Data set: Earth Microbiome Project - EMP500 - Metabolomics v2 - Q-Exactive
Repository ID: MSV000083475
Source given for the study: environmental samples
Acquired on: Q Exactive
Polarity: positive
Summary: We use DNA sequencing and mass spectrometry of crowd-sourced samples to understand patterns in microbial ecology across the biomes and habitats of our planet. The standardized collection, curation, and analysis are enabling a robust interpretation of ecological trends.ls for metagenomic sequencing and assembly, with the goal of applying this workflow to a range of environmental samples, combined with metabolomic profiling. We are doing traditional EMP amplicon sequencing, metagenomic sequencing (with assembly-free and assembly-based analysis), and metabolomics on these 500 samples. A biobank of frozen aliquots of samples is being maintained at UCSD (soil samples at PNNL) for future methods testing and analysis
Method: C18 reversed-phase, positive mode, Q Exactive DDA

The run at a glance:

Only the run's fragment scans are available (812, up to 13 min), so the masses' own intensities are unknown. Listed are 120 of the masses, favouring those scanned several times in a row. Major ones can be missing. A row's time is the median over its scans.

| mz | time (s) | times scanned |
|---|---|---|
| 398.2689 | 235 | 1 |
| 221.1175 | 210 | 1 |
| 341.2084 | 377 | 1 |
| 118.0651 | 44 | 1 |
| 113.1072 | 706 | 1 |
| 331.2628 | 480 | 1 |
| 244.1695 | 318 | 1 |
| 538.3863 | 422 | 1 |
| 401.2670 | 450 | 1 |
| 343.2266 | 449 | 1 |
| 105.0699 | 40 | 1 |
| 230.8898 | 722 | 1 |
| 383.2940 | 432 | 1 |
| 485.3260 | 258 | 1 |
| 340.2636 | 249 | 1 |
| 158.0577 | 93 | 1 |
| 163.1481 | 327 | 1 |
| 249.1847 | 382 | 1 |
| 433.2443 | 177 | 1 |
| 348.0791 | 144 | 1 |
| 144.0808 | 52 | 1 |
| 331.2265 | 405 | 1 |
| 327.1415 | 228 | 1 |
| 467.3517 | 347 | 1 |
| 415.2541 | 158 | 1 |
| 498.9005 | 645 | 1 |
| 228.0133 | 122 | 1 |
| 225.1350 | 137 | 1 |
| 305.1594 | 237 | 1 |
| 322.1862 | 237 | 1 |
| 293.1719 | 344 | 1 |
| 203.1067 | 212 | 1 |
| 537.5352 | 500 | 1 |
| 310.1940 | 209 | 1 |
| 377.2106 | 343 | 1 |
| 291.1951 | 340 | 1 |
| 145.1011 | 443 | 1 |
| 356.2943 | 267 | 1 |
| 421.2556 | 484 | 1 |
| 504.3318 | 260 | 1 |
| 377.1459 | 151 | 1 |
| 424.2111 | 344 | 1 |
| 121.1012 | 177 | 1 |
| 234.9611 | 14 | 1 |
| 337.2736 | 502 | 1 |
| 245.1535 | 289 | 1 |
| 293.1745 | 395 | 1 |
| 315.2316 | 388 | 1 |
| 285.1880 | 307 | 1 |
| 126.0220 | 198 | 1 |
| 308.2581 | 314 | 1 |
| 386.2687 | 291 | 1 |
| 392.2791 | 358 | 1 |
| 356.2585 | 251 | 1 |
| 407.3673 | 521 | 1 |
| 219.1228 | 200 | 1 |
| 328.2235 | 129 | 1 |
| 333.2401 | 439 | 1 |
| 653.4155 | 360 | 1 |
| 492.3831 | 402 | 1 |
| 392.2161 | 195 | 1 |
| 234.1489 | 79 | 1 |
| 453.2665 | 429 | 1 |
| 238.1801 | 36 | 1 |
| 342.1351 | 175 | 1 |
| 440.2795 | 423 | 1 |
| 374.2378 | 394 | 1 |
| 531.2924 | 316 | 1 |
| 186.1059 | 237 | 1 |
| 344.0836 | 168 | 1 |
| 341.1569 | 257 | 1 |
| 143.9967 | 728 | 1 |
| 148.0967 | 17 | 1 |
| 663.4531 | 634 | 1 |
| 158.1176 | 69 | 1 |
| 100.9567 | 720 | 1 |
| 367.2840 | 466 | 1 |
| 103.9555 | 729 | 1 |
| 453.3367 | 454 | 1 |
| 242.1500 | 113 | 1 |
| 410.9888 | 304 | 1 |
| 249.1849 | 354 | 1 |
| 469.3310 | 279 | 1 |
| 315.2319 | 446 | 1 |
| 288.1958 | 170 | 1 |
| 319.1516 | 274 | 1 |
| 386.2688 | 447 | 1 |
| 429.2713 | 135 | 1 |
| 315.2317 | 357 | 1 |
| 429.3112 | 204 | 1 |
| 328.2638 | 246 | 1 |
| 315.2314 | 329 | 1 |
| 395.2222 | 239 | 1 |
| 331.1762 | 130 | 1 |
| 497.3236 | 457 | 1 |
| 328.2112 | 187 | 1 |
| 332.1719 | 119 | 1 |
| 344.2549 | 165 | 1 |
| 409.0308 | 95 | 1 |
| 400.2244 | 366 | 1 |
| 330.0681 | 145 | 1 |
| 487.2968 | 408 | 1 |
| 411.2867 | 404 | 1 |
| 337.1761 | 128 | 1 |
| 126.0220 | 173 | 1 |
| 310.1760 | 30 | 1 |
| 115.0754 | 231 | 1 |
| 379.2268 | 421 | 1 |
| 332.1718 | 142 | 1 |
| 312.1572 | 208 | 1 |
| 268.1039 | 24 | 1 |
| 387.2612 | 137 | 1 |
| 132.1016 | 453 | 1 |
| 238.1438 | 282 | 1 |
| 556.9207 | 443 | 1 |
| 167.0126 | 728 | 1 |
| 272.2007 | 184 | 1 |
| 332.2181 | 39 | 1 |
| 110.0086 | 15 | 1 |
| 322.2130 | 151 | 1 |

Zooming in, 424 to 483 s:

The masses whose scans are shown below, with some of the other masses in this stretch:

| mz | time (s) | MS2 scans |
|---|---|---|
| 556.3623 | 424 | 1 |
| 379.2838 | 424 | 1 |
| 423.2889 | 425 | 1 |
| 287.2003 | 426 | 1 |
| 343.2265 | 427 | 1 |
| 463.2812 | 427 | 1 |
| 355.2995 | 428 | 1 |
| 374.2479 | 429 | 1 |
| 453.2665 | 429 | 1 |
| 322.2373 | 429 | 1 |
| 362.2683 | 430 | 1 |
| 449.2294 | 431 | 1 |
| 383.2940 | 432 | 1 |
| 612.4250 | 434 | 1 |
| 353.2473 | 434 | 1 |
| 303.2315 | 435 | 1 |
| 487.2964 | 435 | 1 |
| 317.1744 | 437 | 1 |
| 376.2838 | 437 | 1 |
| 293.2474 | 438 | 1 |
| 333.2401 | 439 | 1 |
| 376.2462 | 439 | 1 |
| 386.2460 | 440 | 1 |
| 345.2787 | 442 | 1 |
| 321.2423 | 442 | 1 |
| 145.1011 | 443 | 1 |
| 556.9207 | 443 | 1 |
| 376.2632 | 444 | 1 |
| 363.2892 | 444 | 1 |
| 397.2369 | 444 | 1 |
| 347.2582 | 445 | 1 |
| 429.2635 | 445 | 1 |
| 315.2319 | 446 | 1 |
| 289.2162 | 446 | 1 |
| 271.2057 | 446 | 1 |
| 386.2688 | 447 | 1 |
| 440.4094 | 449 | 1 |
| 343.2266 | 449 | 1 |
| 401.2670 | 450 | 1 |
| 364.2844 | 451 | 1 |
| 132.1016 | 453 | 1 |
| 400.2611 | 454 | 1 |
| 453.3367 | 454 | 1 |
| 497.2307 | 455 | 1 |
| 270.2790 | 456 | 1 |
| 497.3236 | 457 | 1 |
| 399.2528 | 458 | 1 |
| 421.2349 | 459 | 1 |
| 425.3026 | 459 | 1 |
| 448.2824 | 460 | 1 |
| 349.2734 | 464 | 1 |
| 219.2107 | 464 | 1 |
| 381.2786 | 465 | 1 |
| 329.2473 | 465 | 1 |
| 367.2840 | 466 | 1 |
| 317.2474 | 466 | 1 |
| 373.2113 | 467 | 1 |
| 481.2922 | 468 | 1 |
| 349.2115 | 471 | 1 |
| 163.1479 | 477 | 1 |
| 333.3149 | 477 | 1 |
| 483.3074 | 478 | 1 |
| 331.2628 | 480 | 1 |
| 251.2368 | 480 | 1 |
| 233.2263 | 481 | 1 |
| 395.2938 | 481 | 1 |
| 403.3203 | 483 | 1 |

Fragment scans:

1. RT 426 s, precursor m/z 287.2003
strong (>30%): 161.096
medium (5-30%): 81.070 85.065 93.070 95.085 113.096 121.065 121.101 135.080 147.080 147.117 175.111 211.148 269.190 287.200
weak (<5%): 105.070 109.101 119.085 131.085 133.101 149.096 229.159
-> Composition C19H27O2+; not identified further.
Fragment ions: m/z 81.070 C6H9+; m/z 85.065 C5H9O+; m/z 93.070 C7H9+ loss of C12H18O2; m/z 95.085 C7H11+ loss of C12H16O2; m/z 105.070 C8H9+ loss of C11H18O2; m/z 109.101 C8H13+ loss of C11H14O2; m/z 113.096 C7H13O+ loss of C12H14O; m/z 119.085 C9H11+ loss of C10H16O2; m/z 121.065 C8H9O+ loss of C11H18O; m/z 121.101 C9H13+ loss of C10H14O2; m/z 131.085 C10H11+ loss of C9H16O2; m/z 133.101 C10H13+ loss of C9H14O2; m/z 135.080 C9H11O+ loss of C10H16O; m/z 147.080 C10H11O+ loss of C9H16O; m/z 147.117 C11H15+ loss of C8H12O2; m/z 149.096 C10H13O+ loss of C9H14O; m/z 161.096 C11H13O+ loss of C8H14O; m/z 175.111 C12H15O+ loss of C7H12O; m/z 211.148 C16H19+ loss of C3H8O2; m/z 269.190 C19H25O+ loss of H2O; m/z 287.200 C19H27O2+ (precursor)

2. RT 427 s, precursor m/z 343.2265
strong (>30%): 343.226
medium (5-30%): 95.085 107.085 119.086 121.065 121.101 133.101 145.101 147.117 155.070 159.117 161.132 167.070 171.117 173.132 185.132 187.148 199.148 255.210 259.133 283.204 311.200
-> Composition C22H31O3+; not identified further.
Fragment ions: m/z 95.085 C7H11+; m/z 107.085 C8H11+; m/z 119.086 C9H11+; m/z 121.065 C8H9O+; m/z 121.101 C9H13+; m/z 133.101 C10H13+; m/z 145.101 C11H13+ loss of C11H18O3; m/z 147.117 C11H15+ loss of C11H16O3; m/z 155.070 C8H11O3+ loss of C14H20; m/z 159.117 C12H15+ loss of C10H16O3; m/z 161.132 C12H17+ loss of C10H14O3; m/z 167.070 C9H11O3+ loss of C13H20; m/z 171.117 C13H15+ loss of C9H16O3; m/z 173.132 C13H17+ loss of C9H14O3; m/z 185.132 C14H17+ loss of C8H14O3; m/z 187.148 C14H19+ loss of C8H12O3; m/z 199.148 C15H19+ loss of C7H12O3; m/z 255.210 C19H27+ loss of C3H4O3; m/z 259.133 C16H19O3+ loss of C6H12; m/z 311.200 C21H27O2+ loss of CH4O; m/z 343.226 C22H31O3+ (precursor)

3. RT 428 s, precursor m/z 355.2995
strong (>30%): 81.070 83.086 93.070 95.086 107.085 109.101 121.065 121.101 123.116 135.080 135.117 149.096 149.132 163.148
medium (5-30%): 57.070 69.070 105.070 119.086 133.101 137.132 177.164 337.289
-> Composition C25H39O+; not identified further. Likely class: Prenol lipids.
Possible structures for C25H40O2 [M+H-H2O]+ (probability): 0.13 CC1(C)CCCC2(C)C1CCC1(C)C(CCc3ccoc3)C(CO)CCC12; 0.06 3,7,11,15,19-pentamethylicosa-2,6,10,14,18-pentaenoic acid, CC(C)=CCCC(C)=CCCC(C)=CCCC(C)=CCCC(C)=CC(=O)O; 0.04 CC1=CCCC2C1(C)CCC(C)C2(C)CCC(CO)CCCc1ccoc1; 0.03 CC(=CCCC(CO)CCCc1ccoc1)CCC1C(C)=CCCC1(C)C; 0.74 something else
Fragment ions: m/z 57.070 C4H9+; m/z 69.070 C5H9+; m/z 81.070 C6H9+; m/z 83.086 C6H11+; m/z 93.070 C7H9+; m/z 95.086 C7H11+; m/z 105.070 C8H9+; m/z 107.085 C8H11+; m/z 109.101 C8H13+; m/z 119.086 C9H11+; m/z 121.065 C8H9O+; m/z 121.101 C9H13+; m/z 123.116 C9H15+; m/z 133.101 C10H13+; m/z 135.080 C9H11O+; m/z 135.117 C10H15+; m/z 137.132 C10H17+; m/z 149.096 C10H13O+; m/z 149.132 C11H17+; m/z 163.148 C12H19+ loss of C13H20O; m/z 177.164 C13H21+ loss of C12H18O; m/z 337.289 C25H37+ loss of H2O

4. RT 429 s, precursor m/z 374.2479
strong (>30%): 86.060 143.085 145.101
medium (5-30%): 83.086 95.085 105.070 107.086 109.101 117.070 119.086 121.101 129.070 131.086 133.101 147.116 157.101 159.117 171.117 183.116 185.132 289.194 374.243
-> Composition C26H32NO+; not identified further.
Fragment ions: m/z 83.086 C6H11+; m/z 86.060 C4H8NO+; m/z 95.085 C7H11+; m/z 105.070 C8H9+; m/z 107.086 C8H11+; m/z 109.101 C8H13+; m/z 117.070 C9H9+; m/z 119.086 C9H11+; m/z 121.101 C9H13+; m/z 129.070 C10H9+; m/z 131.086 C10H11+; m/z 133.101 C10H13+; m/z 143.085 C11H11+; m/z 145.101 C11H13+; m/z 147.116 C11H15+; m/z 157.101 C12H13+; m/z 159.117 C12H15+; m/z 171.117 C13H15+; m/z 183.116 C14H15+ loss of C12H17NO; m/z 185.132 C14H17+ loss of C12H15NO; m/z 289.194 C22H25+ loss of C4H7NO

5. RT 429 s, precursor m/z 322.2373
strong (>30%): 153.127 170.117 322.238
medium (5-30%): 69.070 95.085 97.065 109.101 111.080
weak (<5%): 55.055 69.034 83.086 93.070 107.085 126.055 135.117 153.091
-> Composition C19H32NO3+; not identified further.
Fragment ions: m/z 69.070 C5H9+; m/z 83.086 C6H11+; m/z 93.070 C7H9+; m/z 95.085 C7H11+; m/z 97.065 C6H9O+; m/z 109.101 C8H13+; m/z 111.080 C7H11O+; m/z 135.117 C10H15+ loss of C9H17NO3; m/z 153.127 C10H17O+ loss of C9H15NO2; m/z 170.117 C9H16NO2+ loss of C10H16O; m/z 322.238 C19H32NO3+ (precursor)

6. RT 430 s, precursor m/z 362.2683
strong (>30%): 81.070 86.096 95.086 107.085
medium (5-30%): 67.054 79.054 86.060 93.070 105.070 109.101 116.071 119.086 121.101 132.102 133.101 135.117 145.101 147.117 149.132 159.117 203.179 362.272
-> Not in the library, but it fragments like FA 20:4 amide of leucine offset by -56.0626 = -C4H8. Likely C22H35NO3, observed as [M+H]+. Treat the relationship as a lead only.
Fragment ions: m/z 67.054 C5H7+; m/z 79.054 C6H7+; m/z 81.070 C6H9+; m/z 86.096 C5H12N+; m/z 93.070 C7H9+; m/z 95.086 C7H11+; m/z 105.070 C8H9+; m/z 107.085 C8H11+; m/z 109.101 C8H13+; m/z 119.086 C9H11+; m/z 121.101 C9H13+; m/z 132.102 C6H14NO2+; m/z 133.101 C10H13+; m/z 135.117 C10H15+; m/z 145.101 C11H13+; m/z 147.117 C11H15+; m/z 159.117 C12H15+; m/z 203.179 C15H23+ loss of C7H13NO3; m/z 362.272 C22H36NO3+ (precursor)

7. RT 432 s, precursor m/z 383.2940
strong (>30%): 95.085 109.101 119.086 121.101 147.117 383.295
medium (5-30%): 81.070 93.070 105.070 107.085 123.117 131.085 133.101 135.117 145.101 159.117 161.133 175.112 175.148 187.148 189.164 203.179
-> Composition C26H39O2+; not identified further.
Fragment ions: m/z 81.070 C6H9+; m/z 93.070 C7H9+; m/z 95.085 C7H11+; m/z 105.070 C8H9+; m/z 107.085 C8H11+; m/z 109.101 C8H13+; m/z 119.086 C9H11+; m/z 121.101 C9H13+; m/z 123.117 C9H15+; m/z 131.085 C10H11+; m/z 133.101 C10H13+; m/z 135.117 C10H15+; m/z 145.101 C11H13+; m/z 147.117 C11H15+; m/z 159.117 C12H15+; m/z 161.133 C12H17+; m/z 175.112 C12H15O+; m/z 175.148 C13H19+; m/z 187.148 C14H19+ loss of C12H20O2; m/z 189.164 C14H21+ loss of C12H18O2; m/z 203.179 C15H23+ loss of C11H16O2; m/z 383.295 C26H39O2+ (precursor)

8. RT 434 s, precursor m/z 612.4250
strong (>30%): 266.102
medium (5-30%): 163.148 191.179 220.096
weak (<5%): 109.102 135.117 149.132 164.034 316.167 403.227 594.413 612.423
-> Best ion formula, uncertain: C37H58NO6+.
Fragment ions: m/z 163.148 C12H19+; m/z 191.179 C14H23+; m/z 220.096 C12H14NO3+; m/z 266.102 C13H16NO5+; m/z 594.413 C37H56NO5+ loss of H2O; m/z 612.423 C37H58NO6+ (precursor)

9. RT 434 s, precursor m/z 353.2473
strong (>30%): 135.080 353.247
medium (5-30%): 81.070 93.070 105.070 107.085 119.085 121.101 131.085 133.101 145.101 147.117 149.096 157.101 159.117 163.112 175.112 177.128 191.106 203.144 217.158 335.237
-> Composition C24H33O2+; not identified further.
Fragment ions: m/z 81.070 C6H9+; m/z 93.070 C7H9+; m/z 105.070 C8H9+; m/z 107.085 C8H11+; m/z 119.085 C9H11+; m/z 121.101 C9H13+; m/z 131.085 C10H11+; m/z 133.101 C10H13+; m/z 135.080 C9H11O+; m/z 145.101 C11H13+; m/z 147.117 C11H15+; m/z 149.096 C10H13O+; m/z 157.101 C12H13+ loss of C12H20O2; m/z 159.117 C12H15+ loss of C12H18O2; m/z 163.112 C11H15O+ loss of C13H18O; m/z 175.112 C12H15O+ loss of C12H18O; m/z 177.128 C12H17O+ loss of C12H16O; m/z 191.106 C12H15O2+ loss of C12H18; m/z 203.144 C14H19O+ loss of C10H14O; m/z 217.158 C15H21O+ loss of C9H12O; m/z 335.237 C24H31O+ loss of H2O; m/z 353.247 C24H33O2+ (precursor)

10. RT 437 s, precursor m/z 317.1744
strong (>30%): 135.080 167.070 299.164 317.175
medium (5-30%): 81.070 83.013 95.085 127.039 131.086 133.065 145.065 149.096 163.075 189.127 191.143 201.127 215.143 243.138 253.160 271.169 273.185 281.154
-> Composition C19H25O4+; not identified further.
Fragment ions: m/z 81.070 C6H9+; m/z 83.013 C4H3O2+; m/z 95.085 C7H11+; m/z 127.039 C6H7O3+ loss of C13H18O; m/z 131.086 C10H11+ loss of C9H14O4; m/z 133.065 C9H9O+ loss of C10H16O3; m/z 135.080 C9H11O+ loss of C10H14O3; m/z 145.065 C10H9O+ loss of C9H16O3; m/z 149.096 C10H13O+ loss of C9H12O3; m/z 163.075 C10H11O2+ loss of C9H14O2; m/z 167.070 C9H11O3+ loss of C10H14O; m/z 189.127 C13H17O+ loss of C6H8O3; m/z 191.143 C13H19O+ loss of C6H6O3; m/z 201.127 C14H17O+ loss of C5H8O3; m/z 215.143 C15H19O+ loss of C4H6O3; m/z 243.138 C16H19O2+ loss of C3H6O2; m/z 271.169 C18H23O2+ loss of CH2O2; m/z 273.185 C18H25O2+ loss of CO2; m/z 281.154 C19H21O2+ loss of 2 H2O; m/z 299.164 C19H23O3+ loss of H2O; m/z 317.175 C19H25O4+ (precursor)

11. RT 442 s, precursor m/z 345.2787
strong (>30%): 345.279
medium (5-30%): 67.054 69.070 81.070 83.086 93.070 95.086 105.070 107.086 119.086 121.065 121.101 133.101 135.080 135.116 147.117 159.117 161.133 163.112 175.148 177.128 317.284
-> Composition C23H37O2+; not identified further.
Fragment ions: m/z 67.054 C5H7+; m/z 69.070 C5H9+; m/z 81.070 C6H9+; m/z 83.086 C6H11+; m/z 93.070 C7H9+; m/z 95.086 C7H11+; m/z 105.070 C8H9+; m/z 107.086 C8H11+; m/z 119.086 C9H11+; m/z 121.065 C8H9O+; m/z 121.101 C9H13+; m/z 133.101 C10H13+; m/z 135.080 C9H11O+; m/z 135.116 C10H15+; m/z 147.117 C11H15+ loss of C12H22O2; m/z 159.117 C12H15+ loss of C11H22O2; m/z 161.133 C12H17+ loss of C11H20O2; m/z 163.112 C11H15O+ loss of C12H22O; m/z 175.148 C13H19+ loss of C10H18O2; m/z 177.128 C12H17O+ loss of C11H20O; m/z 317.284 C22H37O+ loss of CO; m/z 345.279 C23H37O2+ (precursor)

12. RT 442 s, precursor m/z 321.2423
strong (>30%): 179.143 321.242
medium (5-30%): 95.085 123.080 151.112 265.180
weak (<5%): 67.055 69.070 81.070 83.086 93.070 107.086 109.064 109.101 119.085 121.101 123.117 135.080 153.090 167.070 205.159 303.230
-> Composition C20H33O3+; not identified further.
Fragment ions: m/z 67.055 C5H7+; m/z 69.070 C5H9+; m/z 81.070 C6H9+; m/z 83.086 C6H11+; m/z 93.070 C7H9+; m/z 95.085 C7H11+; m/z 107.086 C8H11+; m/z 109.064 C7H9O+; m/z 109.101 C8H13+; m/z 119.085 C9H11+; m/z 121.101 C9H13+; m/z 123.080 C8H11O+ loss of C12H22O2; m/z 123.117 C9H15+ loss of C11H18O3; m/z 135.080 C9H11O+ loss of C11H22O2; m/z 151.112 C10H15O+ loss of C10H18O2; m/z 153.090 C9H13O2+ loss of C11H20O; m/z 167.070 C9H11O3+ loss of C11H22; m/z 179.143 C12H19O+ loss of C8H14O2; m/z 205.159 C14H21O+ loss of C6H12O2; m/z 265.180 C16H25O3+ loss of C4H8; m/z 321.242 C20H33O3+ (precursor)

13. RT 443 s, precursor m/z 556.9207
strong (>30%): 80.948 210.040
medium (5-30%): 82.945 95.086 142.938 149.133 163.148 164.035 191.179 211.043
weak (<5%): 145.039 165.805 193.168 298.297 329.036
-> Fragments with one fitting formula: 163.148 C12H19+, 149.133 C11H17+, 95.086 C7H11+.

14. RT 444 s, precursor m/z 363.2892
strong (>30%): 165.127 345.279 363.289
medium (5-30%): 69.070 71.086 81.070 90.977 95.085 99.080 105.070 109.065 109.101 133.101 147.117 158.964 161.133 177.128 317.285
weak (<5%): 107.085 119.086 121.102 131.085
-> Composition C23H39O3+; not identified further.
Fragment ions: m/z 69.070 C5H9+; m/z 71.086 C5H11+; m/z 81.070 C6H9+; m/z 95.085 C7H11+; m/z 99.080 C6H11O+; m/z 105.070 C8H9+; m/z 107.085 C8H11+; m/z 109.065 C7H9O+; m/z 109.101 C8H13+; m/z 119.086 C9H11+; m/z 121.102 C9H13+; m/z 131.085 C10H11+; m/z 133.101 C10H13+; m/z 147.117 C11H15+; m/z 161.133 C12H17+; m/z 165.127 C11H17O+ loss of C12H22O2; m/z 177.128 C12H17O+ loss of C11H22O2; m/z 317.285 C22H37O+ loss of CH2O2; m/z 345.279 C23H37O2+ loss of H2O; m/z 363.289 C23H39O3+ (precursor)

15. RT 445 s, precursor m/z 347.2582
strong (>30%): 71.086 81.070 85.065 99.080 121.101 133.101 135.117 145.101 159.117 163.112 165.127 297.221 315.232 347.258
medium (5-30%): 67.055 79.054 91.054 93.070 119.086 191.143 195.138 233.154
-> Composition C22H35O3+; not identified further.
Fragment ions: m/z 67.055 C5H7+; m/z 71.086 C5H11+; m/z 79.054 C6H7+; m/z 81.070 C6H9+; m/z 85.065 C5H9O+; m/z 91.054 C7H7+; m/z 93.070 C7H9+; m/z 99.080 C6H11O+; m/z 119.086 C9H11+; m/z 121.101 C9H13+; m/z 133.101 C10H13+; m/z 135.117 C10H15+; m/z 145.101 C11H13+; m/z 159.117 C12H15+ loss of C10H20O3; m/z 163.112 C11H15O+ loss of C11H20O2; m/z 165.127 C11H17O+ loss of C11H18O2; m/z 191.143 C13H19O+ loss of C9H16O2; m/z 195.138 C12H19O2+ loss of C10H16O; m/z 233.154 C15H21O2+ loss of C7H14O; m/z 297.221 C21H29O+; m/z 315.232 C21H31O2+ loss of CH4O; m/z 347.258 C22H35O3+ (precursor)

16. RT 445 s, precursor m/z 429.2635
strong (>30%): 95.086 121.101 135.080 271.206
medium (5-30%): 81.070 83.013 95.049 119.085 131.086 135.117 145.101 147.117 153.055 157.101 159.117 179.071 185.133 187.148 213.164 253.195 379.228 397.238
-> Ion C26H37O5+, likely [M+H]+ of C26H36O5; structure open. Likely class: Prenol lipids.
Fragment ions: m/z 81.070 C6H9+; m/z 83.013 C4H3O2+; m/z 95.049 C6H7O+; m/z 95.086 C7H11+; m/z 119.085 C9H11+; m/z 121.101 C9H13+; m/z 131.086 C10H11+; m/z 135.080 C9H11O+; m/z 135.117 C10H15+; m/z 145.101 C11H13+; m/z 147.117 C11H15+; m/z 153.055 C8H9O3+; m/z 157.101 C12H13+; m/z 159.117 C12H15+; m/z 179.071 C10H11O3+; m/z 185.133 C14H17+; m/z 187.148 C14H19+; m/z 213.164 C16H21+; m/z 253.195 C19H25+ loss of C7H12O5; m/z 271.206 C19H27O+ loss of C7H10O4; m/z 379.228 C25H31O3+; m/z 397.238 C25H33O4+ loss of CH4O

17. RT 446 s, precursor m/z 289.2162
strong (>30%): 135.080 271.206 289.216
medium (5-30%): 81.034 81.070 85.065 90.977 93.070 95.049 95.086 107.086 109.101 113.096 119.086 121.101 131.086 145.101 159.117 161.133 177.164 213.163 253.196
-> Composition C19H29O2+; not identified further.
Fragment ions: m/z 81.034 C5H5O+; m/z 81.070 C6H9+; m/z 85.065 C5H9O+; m/z 93.070 C7H9+ loss of C12H20O2; m/z 95.049 C6H7O+ loss of C13H22O; m/z 95.086 C7H11+ loss of C12H18O2; m/z 107.086 C8H11+ loss of C11H18O2; m/z 109.101 C8H13+ loss of C11H16O2; m/z 113.096 C7H13O+ loss of C12H16O; m/z 119.086 C9H11+ loss of C10H18O2; m/z 121.101 C9H13+ loss of C10H16O2; m/z 131.086 C10H11+ loss of C9H18O2; m/z 135.080 C9H11O+ loss of C10H18O; m/z 145.101 C11H13+ loss of C8H16O2; m/z 159.117 C12H15+ loss of C7H14O2; m/z 161.133 C12H17+ loss of C7H12O2; m/z 177.164 C13H21+ loss of C6H8O2; m/z 213.163 C16H21+ loss of C3H8O2; m/z 253.196 C19H25+ loss of 2 H2O; m/z 271.206 C19H27O+ loss of H2O; m/z 289.216 C19H29O2+ (precursor)

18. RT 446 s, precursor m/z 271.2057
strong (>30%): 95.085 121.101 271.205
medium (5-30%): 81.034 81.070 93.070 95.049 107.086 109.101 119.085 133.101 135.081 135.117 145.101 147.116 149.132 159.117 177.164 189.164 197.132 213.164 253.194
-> Composition C19H27O+; not identified further.
Fragment ions: m/z 81.034 C5H5O+ loss of C14H22; m/z 81.070 C6H9+ loss of C13H18O; m/z 93.070 C7H9+ loss of C12H18O; m/z 95.049 C6H7O+ loss of C13H20; m/z 95.085 C7H11+ loss of C12H16O; m/z 107.086 C8H11+ loss of C11H16O; m/z 109.101 C8H13+ loss of C11H14O; m/z 119.085 C9H11+ loss of C10H16O; m/z 121.101 C9H13+ loss of C10H14O; m/z 133.101 C10H13+ loss of C9H14O; m/z 135.081 C9H11O+ loss of C10H16; m/z 135.117 C10H15+ loss of C9H12O; m/z 145.101 C11H13+ loss of C8H14O; m/z 147.116 C11H15+ loss of C8H12O; m/z 149.132 C11H17+ loss of C8H10O; m/z 159.117 C12H15+ loss of C7H12O; m/z 177.164 C13H21+ loss of C6H6O; m/z 189.164 C14H21+ loss of C5H6O; m/z 197.132 C15H17+ loss of C4H10O; m/z 213.164 C16H21+ loss of C3H6O; m/z 253.194 C19H25+ loss of H2O; m/z 271.205 C19H27O+ (precursor)

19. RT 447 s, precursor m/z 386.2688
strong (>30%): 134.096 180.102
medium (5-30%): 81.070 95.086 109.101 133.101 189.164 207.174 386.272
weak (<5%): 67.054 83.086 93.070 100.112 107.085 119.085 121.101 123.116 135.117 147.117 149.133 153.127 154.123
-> Composition C24H36NO3+; not identified further.
Fragment ions: m/z 67.054 C5H7+; m/z 81.070 C6H9+; m/z 93.070 C7H9+; m/z 95.086 C7H11+; m/z 100.112 C6H14N+; m/z 107.085 C8H11+; m/z 109.101 C8H13+; m/z 119.085 C9H11+; m/z 121.101 C9H13+; m/z 133.101 C10H13+; m/z 134.096 C9H12N+; m/z 135.117 C10H15+; m/z 147.117 C11H15+; m/z 180.102 C10H14NO2+; m/z 189.164 C14H21+ loss of C10H15NO3; m/z 207.174 C14H23O+ loss of C10H13NO2; m/z 386.272 C24H36NO3+ (precursor)

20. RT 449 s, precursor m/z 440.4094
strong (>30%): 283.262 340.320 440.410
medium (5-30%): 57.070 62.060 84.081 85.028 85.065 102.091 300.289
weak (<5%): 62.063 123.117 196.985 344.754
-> Ion C27H54NO3+, likely [M+H]+ of C27H53NO3; structure open. Likely class: Fatty Acyls.
Possible structures for C27H53NO3 [M+H]+ (probability): 0.20 CCCCCCCCCCCCCCCC(=O)OCCN1C(C)(C)CC(O)CC1(C)C (in silico); 0.80 something else
Fragment ions: m/z 57.070 C4H9+; m/z 62.060 C2H8NO+; m/z 84.081 C5H10N+; m/z 85.028 C4H5O2+; m/z 85.065 C5H9O+; m/z 102.091 C5H12NO+; m/z 123.117 C9H15+; m/z 283.262 C18H35O2+ loss of C9H19NO; m/z 300.289 C18H38NO2+ loss of C9H16O; m/z 340.320 C21H42NO2+ loss of C6H12O; m/z 440.410 C27H54NO3+ (precursor)

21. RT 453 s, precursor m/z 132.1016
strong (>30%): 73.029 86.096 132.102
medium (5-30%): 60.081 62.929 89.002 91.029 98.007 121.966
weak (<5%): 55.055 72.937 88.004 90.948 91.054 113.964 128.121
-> Ion C6H14NO2+, likely [M+H]+ of C6H13NO2; structure open. Likely class: Carboxylic acids and derivatives.
Possible structures for C6H13NO2 [M+H]+ (probability): 0.21 Leucine, CC(C)CC(N)C(=O)O; 0.79 something else
Fragment ions: m/z 60.081 C3H10N+ loss of C3H4O2; m/z 73.029 C3H5O2+ loss of C3H9N; m/z 86.096 C5H12N+ loss of CH2O2; m/z 132.102 C6H14NO2+ (precursor)

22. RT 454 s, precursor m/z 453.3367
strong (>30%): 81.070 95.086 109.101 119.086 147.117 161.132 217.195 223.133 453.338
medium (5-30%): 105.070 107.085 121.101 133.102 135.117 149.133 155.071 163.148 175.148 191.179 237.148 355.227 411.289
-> Composition C30H45O3+; not identified further. Likely class: Prenol lipids.
Fragment ions: m/z 81.070 C6H9+; m/z 95.086 C7H11+; m/z 105.070 C8H9+; m/z 107.085 C8H11+; m/z 109.101 C8H13+; m/z 119.086 C9H11+; m/z 121.101 C9H13+; m/z 133.102 C10H13+; m/z 135.117 C10H15+; m/z 147.117 C11H15+; m/z 149.133 C11H17+; m/z 155.071 C8H11O3+; m/z 161.132 C12H17+; m/z 163.148 C12H19+; m/z 175.148 C13H19+; m/z 191.179 C14H23+; m/z 217.195 C16H25+; m/z 223.133 C13H19O3+; m/z 237.148 C14H21O3+; m/z 355.227 C23H31O3+ loss of C7H14; m/z 411.289 C27H39O3+ loss of C3H6; m/z 453.338 C30H45O3+ (precursor)

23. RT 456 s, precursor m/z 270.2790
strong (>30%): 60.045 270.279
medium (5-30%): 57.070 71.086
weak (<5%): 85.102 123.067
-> Ion C17H36NO+, likely [M+H]+ of C17H35NO; structure open.
Possible structures for C17H35NO [M+H]+ (probability): 0.08 N-pentadecylacetamide, CCCCCCCCCCCCCCCNC(C)=O; 0.04 Capsi-amide, CC(=O)NCCCCCCCCCCCCC(C)C; 0.88 something else
Fragment ions: m/z 57.070 C4H9+; m/z 60.045 C2H6NO+; m/z 71.086 C5H11+ loss of C12H25NO; m/z 270.279 C17H36NO+ (precursor)

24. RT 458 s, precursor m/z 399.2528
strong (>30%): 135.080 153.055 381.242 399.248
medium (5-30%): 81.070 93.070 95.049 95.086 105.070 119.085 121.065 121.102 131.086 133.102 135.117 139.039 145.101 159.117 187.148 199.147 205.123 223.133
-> Ion C25H35O4+, likely [M+H]+ of C25H34O4; structure open. Likely class: Prenol lipids.
Fragment ions: m/z 81.070 C6H9+; m/z 93.070 C7H9+; m/z 95.049 C6H7O+; m/z 95.086 C7H11+; m/z 105.070 C8H9+; m/z 119.085 C9H11+; m/z 121.065 C8H9O+; m/z 121.102 C9H13+; m/z 131.086 C10H11+; m/z 133.102 C10H13+; m/z 135.080 C9H11O+; m/z 135.117 C10H15+; m/z 139.039 C7H7O3+; m/z 145.101 C11H13+; m/z 153.055 C8H9O3+; m/z 159.117 C12H15+; m/z 187.148 C14H19+; m/z 199.147 C15H19+; m/z 205.123 C13H17O2+ loss of C12H18O2; m/z 223.133 C13H19O3+ loss of C12H16O; m/z 381.242 C25H33O3+ loss of H2O

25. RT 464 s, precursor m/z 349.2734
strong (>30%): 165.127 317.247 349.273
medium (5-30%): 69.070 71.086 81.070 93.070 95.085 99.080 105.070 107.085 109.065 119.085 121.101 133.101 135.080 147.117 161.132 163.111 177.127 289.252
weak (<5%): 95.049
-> Composition C22H37O3+; not identified further.
Fragment ions: m/z 69.070 C5H9+; m/z 71.086 C5H11+; m/z 81.070 C6H9+; m/z 93.070 C7H9+; m/z 95.049 C6H7O+; m/z 95.085 C7H11+; m/z 99.080 C6H11O+; m/z 105.070 C8H9+; m/z 107.085 C8H11+; m/z 109.065 C7H9O+; m/z 119.085 C9H11+; m/z 121.101 C9H13+; m/z 133.101 C10H13+; m/z 135.080 C9H11O+; m/z 147.117 C11H15+; m/z 161.132 C12H17+ loss of C10H20O3; m/z 163.111 C11H15O+ loss of C11H22O2; m/z 165.127 C11H17O+ loss of C11H20O2; m/z 177.127 C12H17O+ loss of C10H20O2; m/z 289.252 C20H33O+ loss of C2H4O2; m/z 317.247 C21H33O2+ loss of CH4O; m/z 349.273 C22H37O3+ (precursor)

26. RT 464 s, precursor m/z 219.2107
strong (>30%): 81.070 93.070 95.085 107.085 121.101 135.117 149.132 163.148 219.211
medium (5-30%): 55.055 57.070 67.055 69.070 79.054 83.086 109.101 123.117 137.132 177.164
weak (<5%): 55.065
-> Composition C16H27+; not identified further.
Fragment ions: m/z 55.055 C4H7+ loss of C12H20; m/z 57.070 C4H9+ loss of C12H18; m/z 67.055 C5H7+ loss of C11H20; m/z 69.070 C5H9+ loss of C11H18; m/z 79.054 C6H7+ loss of C10H20; m/z 81.070 C6H9+ loss of C10H18; m/z 83.086 C6H11+ loss of C10H16; m/z 93.070 C7H9+ loss of C9H18; m/z 95.085 C7H11+ loss of C9H16; m/z 107.085 C8H11+ loss of C8H16; m/z 109.101 C8H13+ loss of C8H14; m/z 121.101 C9H13+ loss of C7H14; m/z 123.117 C9H15+ loss of C7H12; m/z 135.117 C10H15+ loss of C6H12; m/z 137.132 C10H17+ loss of C6H10; m/z 149.132 C11H17+ loss of C5H10; m/z 163.148 C12H19+ loss of C4H8; m/z 177.164 C13H21+ loss of C3H6; m/z 219.211 C16H27+ (precursor)

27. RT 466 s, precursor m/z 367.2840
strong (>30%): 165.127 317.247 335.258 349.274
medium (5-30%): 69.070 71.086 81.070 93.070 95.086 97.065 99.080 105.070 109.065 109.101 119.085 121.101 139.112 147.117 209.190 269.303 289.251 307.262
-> Composition C22H39O4+; not identified further.
Fragment ions: m/z 69.070 C5H9+; m/z 71.086 C5H11+; m/z 81.070 C6H9+; m/z 93.070 C7H9+; m/z 95.086 C7H11+; m/z 97.065 C6H9O+; m/z 99.080 C6H11O+; m/z 105.070 C8H9+; m/z 109.065 C7H9O+; m/z 109.101 C8H13+; m/z 119.085 C9H11+; m/z 121.101 C9H13+; m/z 139.112 C9H15O+; m/z 147.117 C11H15+; m/z 165.127 C11H17O+; m/z 209.190 C14H25O+ loss of C8H14O3; m/z 289.251 C20H33O+ loss of C2H6O3; m/z 307.262 C20H35O2+ loss of C2H4O2; m/z 317.247 C21H33O2+; m/z 335.258 C21H35O3+ loss of CH4O; m/z 349.274 C22H37O3+ loss of H2O

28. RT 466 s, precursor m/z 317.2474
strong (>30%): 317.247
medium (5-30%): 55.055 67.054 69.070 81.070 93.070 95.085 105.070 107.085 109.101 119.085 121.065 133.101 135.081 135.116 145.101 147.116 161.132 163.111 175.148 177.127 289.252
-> Composition C21H33O2+; not identified further.
Fragment ions: m/z 55.055 C4H7+; m/z 67.054 C5H7+; m/z 69.070 C5H9+; m/z 81.070 C6H9+; m/z 93.070 C7H9+; m/z 95.085 C7H11+; m/z 105.070 C8H9+; m/z 107.085 C8H11+; m/z 109.101 C8H13+; m/z 119.085 C9H11+ loss of C12H22O2; m/z 121.065 C8H9O+ loss of C13H24O; m/z 133.101 C10H13+ loss of C11H20O2; m/z 135.081 C9H11O+ loss of C12H22O; m/z 135.116 C10H15+ loss of C11H18O2; m/z 145.101 C11H13+ loss of C10H20O2; m/z 147.116 C11H15+ loss of C10H18O2; m/z 161.132 C12H17+ loss of C9H16O2; m/z 163.111 C11H15O+ loss of C10H18O; m/z 175.148 C13H19+ loss of C8H14O2; m/z 177.127 C12H17O+ loss of C9H16O; m/z 289.252 C20H33O+ loss of CO; m/z 317.247 C21H33O2+ (precursor)

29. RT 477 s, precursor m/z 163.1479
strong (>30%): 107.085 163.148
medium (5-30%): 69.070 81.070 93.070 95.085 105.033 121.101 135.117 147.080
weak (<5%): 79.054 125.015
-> Composition C12H19+; not identified further.
Fragment ions: m/z 69.070 C5H9+ loss of C7H10; m/z 79.054 C6H7+ loss of C6H12; m/z 81.070 C6H9+ loss of C6H10; m/z 93.070 C7H9+ loss of C5H10; m/z 95.085 C7H11+ loss of C5H8; m/z 107.085 C8H11+ loss of C4H8; m/z 121.101 C9H13+ loss of C3H6; m/z 135.117 C10H15+ loss of C2H4; m/z 163.148 C12H19+ (precursor)

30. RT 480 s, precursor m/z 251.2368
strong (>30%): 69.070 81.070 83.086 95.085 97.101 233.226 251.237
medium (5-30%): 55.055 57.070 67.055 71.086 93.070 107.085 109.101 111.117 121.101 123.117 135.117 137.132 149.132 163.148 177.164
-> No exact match. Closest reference: FA 18:1 ([M+H-H2O]+ 265.2526), shifted by -14.0157 (-CH2). Ion formula C17H31O+.
Fragment ions: m/z 55.055 C4H7+ loss of C13H24O; m/z 57.070 C4H9+ loss of C13H22O; m/z 67.055 C5H7+ loss of C12H24O; m/z 69.070 C5H9+ loss of C12H22O; m/z 71.086 C5H11+ loss of C12H20O; m/z 81.070 C6H9+ loss of C11H22O; m/z 83.086 C6H11+ loss of C11H20O; m/z 93.070 C7H9+ loss of C10H22O; m/z 95.085 C7H11+ loss of C10H20O; m/z 97.101 C7H13+ loss of C10H18O; m/z 107.085 C8H11+ loss of C9H20O; m/z 109.101 C8H13+ loss of C9H18O; m/z 111.117 C8H15+ loss of C9H16O; m/z 121.101 C9H13+ loss of C8H18O; m/z 123.117 C9H15+ loss of C8H16O; m/z 135.117 C10H15+ loss of C7H16O; m/z 137.132 C10H17+ loss of C7H14O; m/z 149.132 C11H17+ loss of C6H14O; m/z 163.148 C12H19+ loss of C5H12O; m/z 177.164 C13H21+ loss of C4H10O; m/z 233.226 C17H29+ loss of H2O; m/z 251.237 C17H31O+ (precursor)

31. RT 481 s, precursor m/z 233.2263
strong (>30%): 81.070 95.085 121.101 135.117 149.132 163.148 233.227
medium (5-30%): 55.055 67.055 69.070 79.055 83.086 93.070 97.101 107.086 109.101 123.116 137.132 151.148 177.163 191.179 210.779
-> Composition C17H29+; not identified further.
Fragment ions: m/z 55.055 C4H7+ loss of C13H22; m/z 67.055 C5H7+ loss of C12H22; m/z 69.070 C5H9+ loss of C12H20; m/z 79.055 C6H7+ loss of C11H22; m/z 81.070 C6H9+ loss of C11H20; m/z 83.086 C6H11+ loss of C11H18; m/z 93.070 C7H9+ loss of C10H20; m/z 95.085 C7H11+ loss of C10H18; m/z 97.101 C7H13+ loss of C10H16; m/z 107.086 C8H11+ loss of C9H18; m/z 109.101 C8H13+ loss of C9H16; m/z 121.101 C9H13+ loss of C8H16; m/z 123.116 C9H15+ loss of C8H14; m/z 135.117 C10H15+ loss of C7H14; m/z 137.132 C10H17+ loss of C7H12; m/z 149.132 C11H17+ loss of C6H12; m/z 151.148 C11H19+ loss of C6H10; m/z 163.148 C12H19+ loss of C5H10; m/z 177.163 C13H21+ loss of C4H8; m/z 191.179 C14H23+ loss of C3H6; m/z 233.227 C17H29+ (precursor)

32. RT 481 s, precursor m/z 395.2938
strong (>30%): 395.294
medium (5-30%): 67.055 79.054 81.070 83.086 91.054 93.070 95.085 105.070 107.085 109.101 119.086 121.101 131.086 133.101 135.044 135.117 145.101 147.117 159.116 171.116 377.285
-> Composition C27H39O2+; not identified further.
Fragment ions: m/z 67.055 C5H7+; m/z 79.054 C6H7+; m/z 81.070 C6H9+; m/z 83.086 C6H11+; m/z 91.054 C7H7+; m/z 93.070 C7H9+; m/z 95.085 C7H11+; m/z 105.070 C8H9+; m/z 107.085 C8H11+; m/z 109.101 C8H13+; m/z 119.086 C9H11+; m/z 121.101 C9H13+; m/z 131.086 C10H11+; m/z 133.101 C10H13+; m/z 135.044 C8H7O2+; m/z 135.117 C10H15+; m/z 145.101 C11H13+; m/z 147.117 C11H15+; m/z 159.116 C12H15+; m/z 171.116 C13H15+; m/z 377.285 C27H37O+ loss of H2O; m/z 395.294 C27H39O2+ (precursor)

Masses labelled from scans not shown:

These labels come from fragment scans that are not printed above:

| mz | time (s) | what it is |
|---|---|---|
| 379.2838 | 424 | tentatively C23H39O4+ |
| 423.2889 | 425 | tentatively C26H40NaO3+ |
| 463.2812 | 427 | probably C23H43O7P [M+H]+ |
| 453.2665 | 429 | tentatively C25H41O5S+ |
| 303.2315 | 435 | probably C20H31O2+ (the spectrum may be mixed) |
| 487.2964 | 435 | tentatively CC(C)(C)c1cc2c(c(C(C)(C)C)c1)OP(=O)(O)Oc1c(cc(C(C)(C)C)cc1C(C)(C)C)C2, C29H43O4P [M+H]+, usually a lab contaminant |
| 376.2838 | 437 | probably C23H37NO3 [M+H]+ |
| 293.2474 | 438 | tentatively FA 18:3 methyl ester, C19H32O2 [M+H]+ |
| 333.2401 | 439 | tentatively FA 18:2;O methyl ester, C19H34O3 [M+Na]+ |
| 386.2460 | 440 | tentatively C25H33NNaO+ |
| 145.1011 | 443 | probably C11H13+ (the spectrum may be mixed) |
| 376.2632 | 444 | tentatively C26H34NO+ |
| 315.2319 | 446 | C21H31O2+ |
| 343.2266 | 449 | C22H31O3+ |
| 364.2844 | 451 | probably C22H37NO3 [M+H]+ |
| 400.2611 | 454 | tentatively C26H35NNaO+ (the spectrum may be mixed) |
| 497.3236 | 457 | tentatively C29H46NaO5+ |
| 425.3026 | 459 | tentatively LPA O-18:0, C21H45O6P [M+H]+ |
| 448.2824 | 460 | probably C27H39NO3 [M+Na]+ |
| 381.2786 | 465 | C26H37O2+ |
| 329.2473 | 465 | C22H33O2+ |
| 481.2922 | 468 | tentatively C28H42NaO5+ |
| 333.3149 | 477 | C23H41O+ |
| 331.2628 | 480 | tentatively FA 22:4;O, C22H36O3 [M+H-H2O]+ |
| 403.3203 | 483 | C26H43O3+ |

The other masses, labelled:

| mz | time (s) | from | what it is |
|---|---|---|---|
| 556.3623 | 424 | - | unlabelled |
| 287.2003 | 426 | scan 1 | C19H27O2+ |
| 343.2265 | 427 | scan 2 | C22H31O3+ |
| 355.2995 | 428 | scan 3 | C25H39O+ |
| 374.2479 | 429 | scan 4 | C26H32NO+ |
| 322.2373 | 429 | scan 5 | C19H32NO3+ |
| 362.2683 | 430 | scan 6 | probably C22H35NO3 [M+H]+ |
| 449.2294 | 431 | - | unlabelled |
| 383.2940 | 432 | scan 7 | C26H39O2+ |
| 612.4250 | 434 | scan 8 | tentatively C37H58NO6+ |
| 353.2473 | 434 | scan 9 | C24H33O2+ |
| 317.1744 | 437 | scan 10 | C19H25O4+ |
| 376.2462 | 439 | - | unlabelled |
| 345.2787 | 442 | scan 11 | C23H37O2+ |
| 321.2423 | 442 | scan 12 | C20H33O3+ |
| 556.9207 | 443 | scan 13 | unlabelled |
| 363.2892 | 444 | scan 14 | C23H39O3+ |
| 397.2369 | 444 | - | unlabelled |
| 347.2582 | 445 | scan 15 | C22H35O3+ |
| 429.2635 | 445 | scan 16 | probably C26H36O5 [M+H]+ |
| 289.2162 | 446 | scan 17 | C19H29O2+ |
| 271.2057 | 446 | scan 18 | C19H27O+ |
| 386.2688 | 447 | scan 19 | C24H36NO3+ |
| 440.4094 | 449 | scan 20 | probably C27H53NO3 [M+H]+ |
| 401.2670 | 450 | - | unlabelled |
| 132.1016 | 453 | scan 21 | probably C6H13NO2 [M+H]+ |
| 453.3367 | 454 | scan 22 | C30H45O3+ |
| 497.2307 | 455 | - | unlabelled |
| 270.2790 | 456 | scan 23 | probably C17H35NO [M+H]+ |
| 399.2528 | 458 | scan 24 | probably C25H34O4 [M+H]+ |
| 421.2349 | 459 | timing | probably [M+Na]+ of the molecule that gives 399.2528 (C25H34O4) |
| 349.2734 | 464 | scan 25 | C22H37O3+ |
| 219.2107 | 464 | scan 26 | C16H27+ |
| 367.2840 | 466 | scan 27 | C22H39O4+ |
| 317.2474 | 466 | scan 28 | C21H33O2+ |
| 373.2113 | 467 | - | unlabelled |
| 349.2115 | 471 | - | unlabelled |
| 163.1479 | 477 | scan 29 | C12H19+ |
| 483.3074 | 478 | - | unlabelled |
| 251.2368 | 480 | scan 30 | C17H31O+ |
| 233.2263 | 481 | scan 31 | C17H29+ |
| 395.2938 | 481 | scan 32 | C27H39O2+ |

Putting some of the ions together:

- At 458 s, 2 masses probably come from one molecule, C25H34O4: 399.2528 [M+H]+ and 421.2349 [M+Na]+.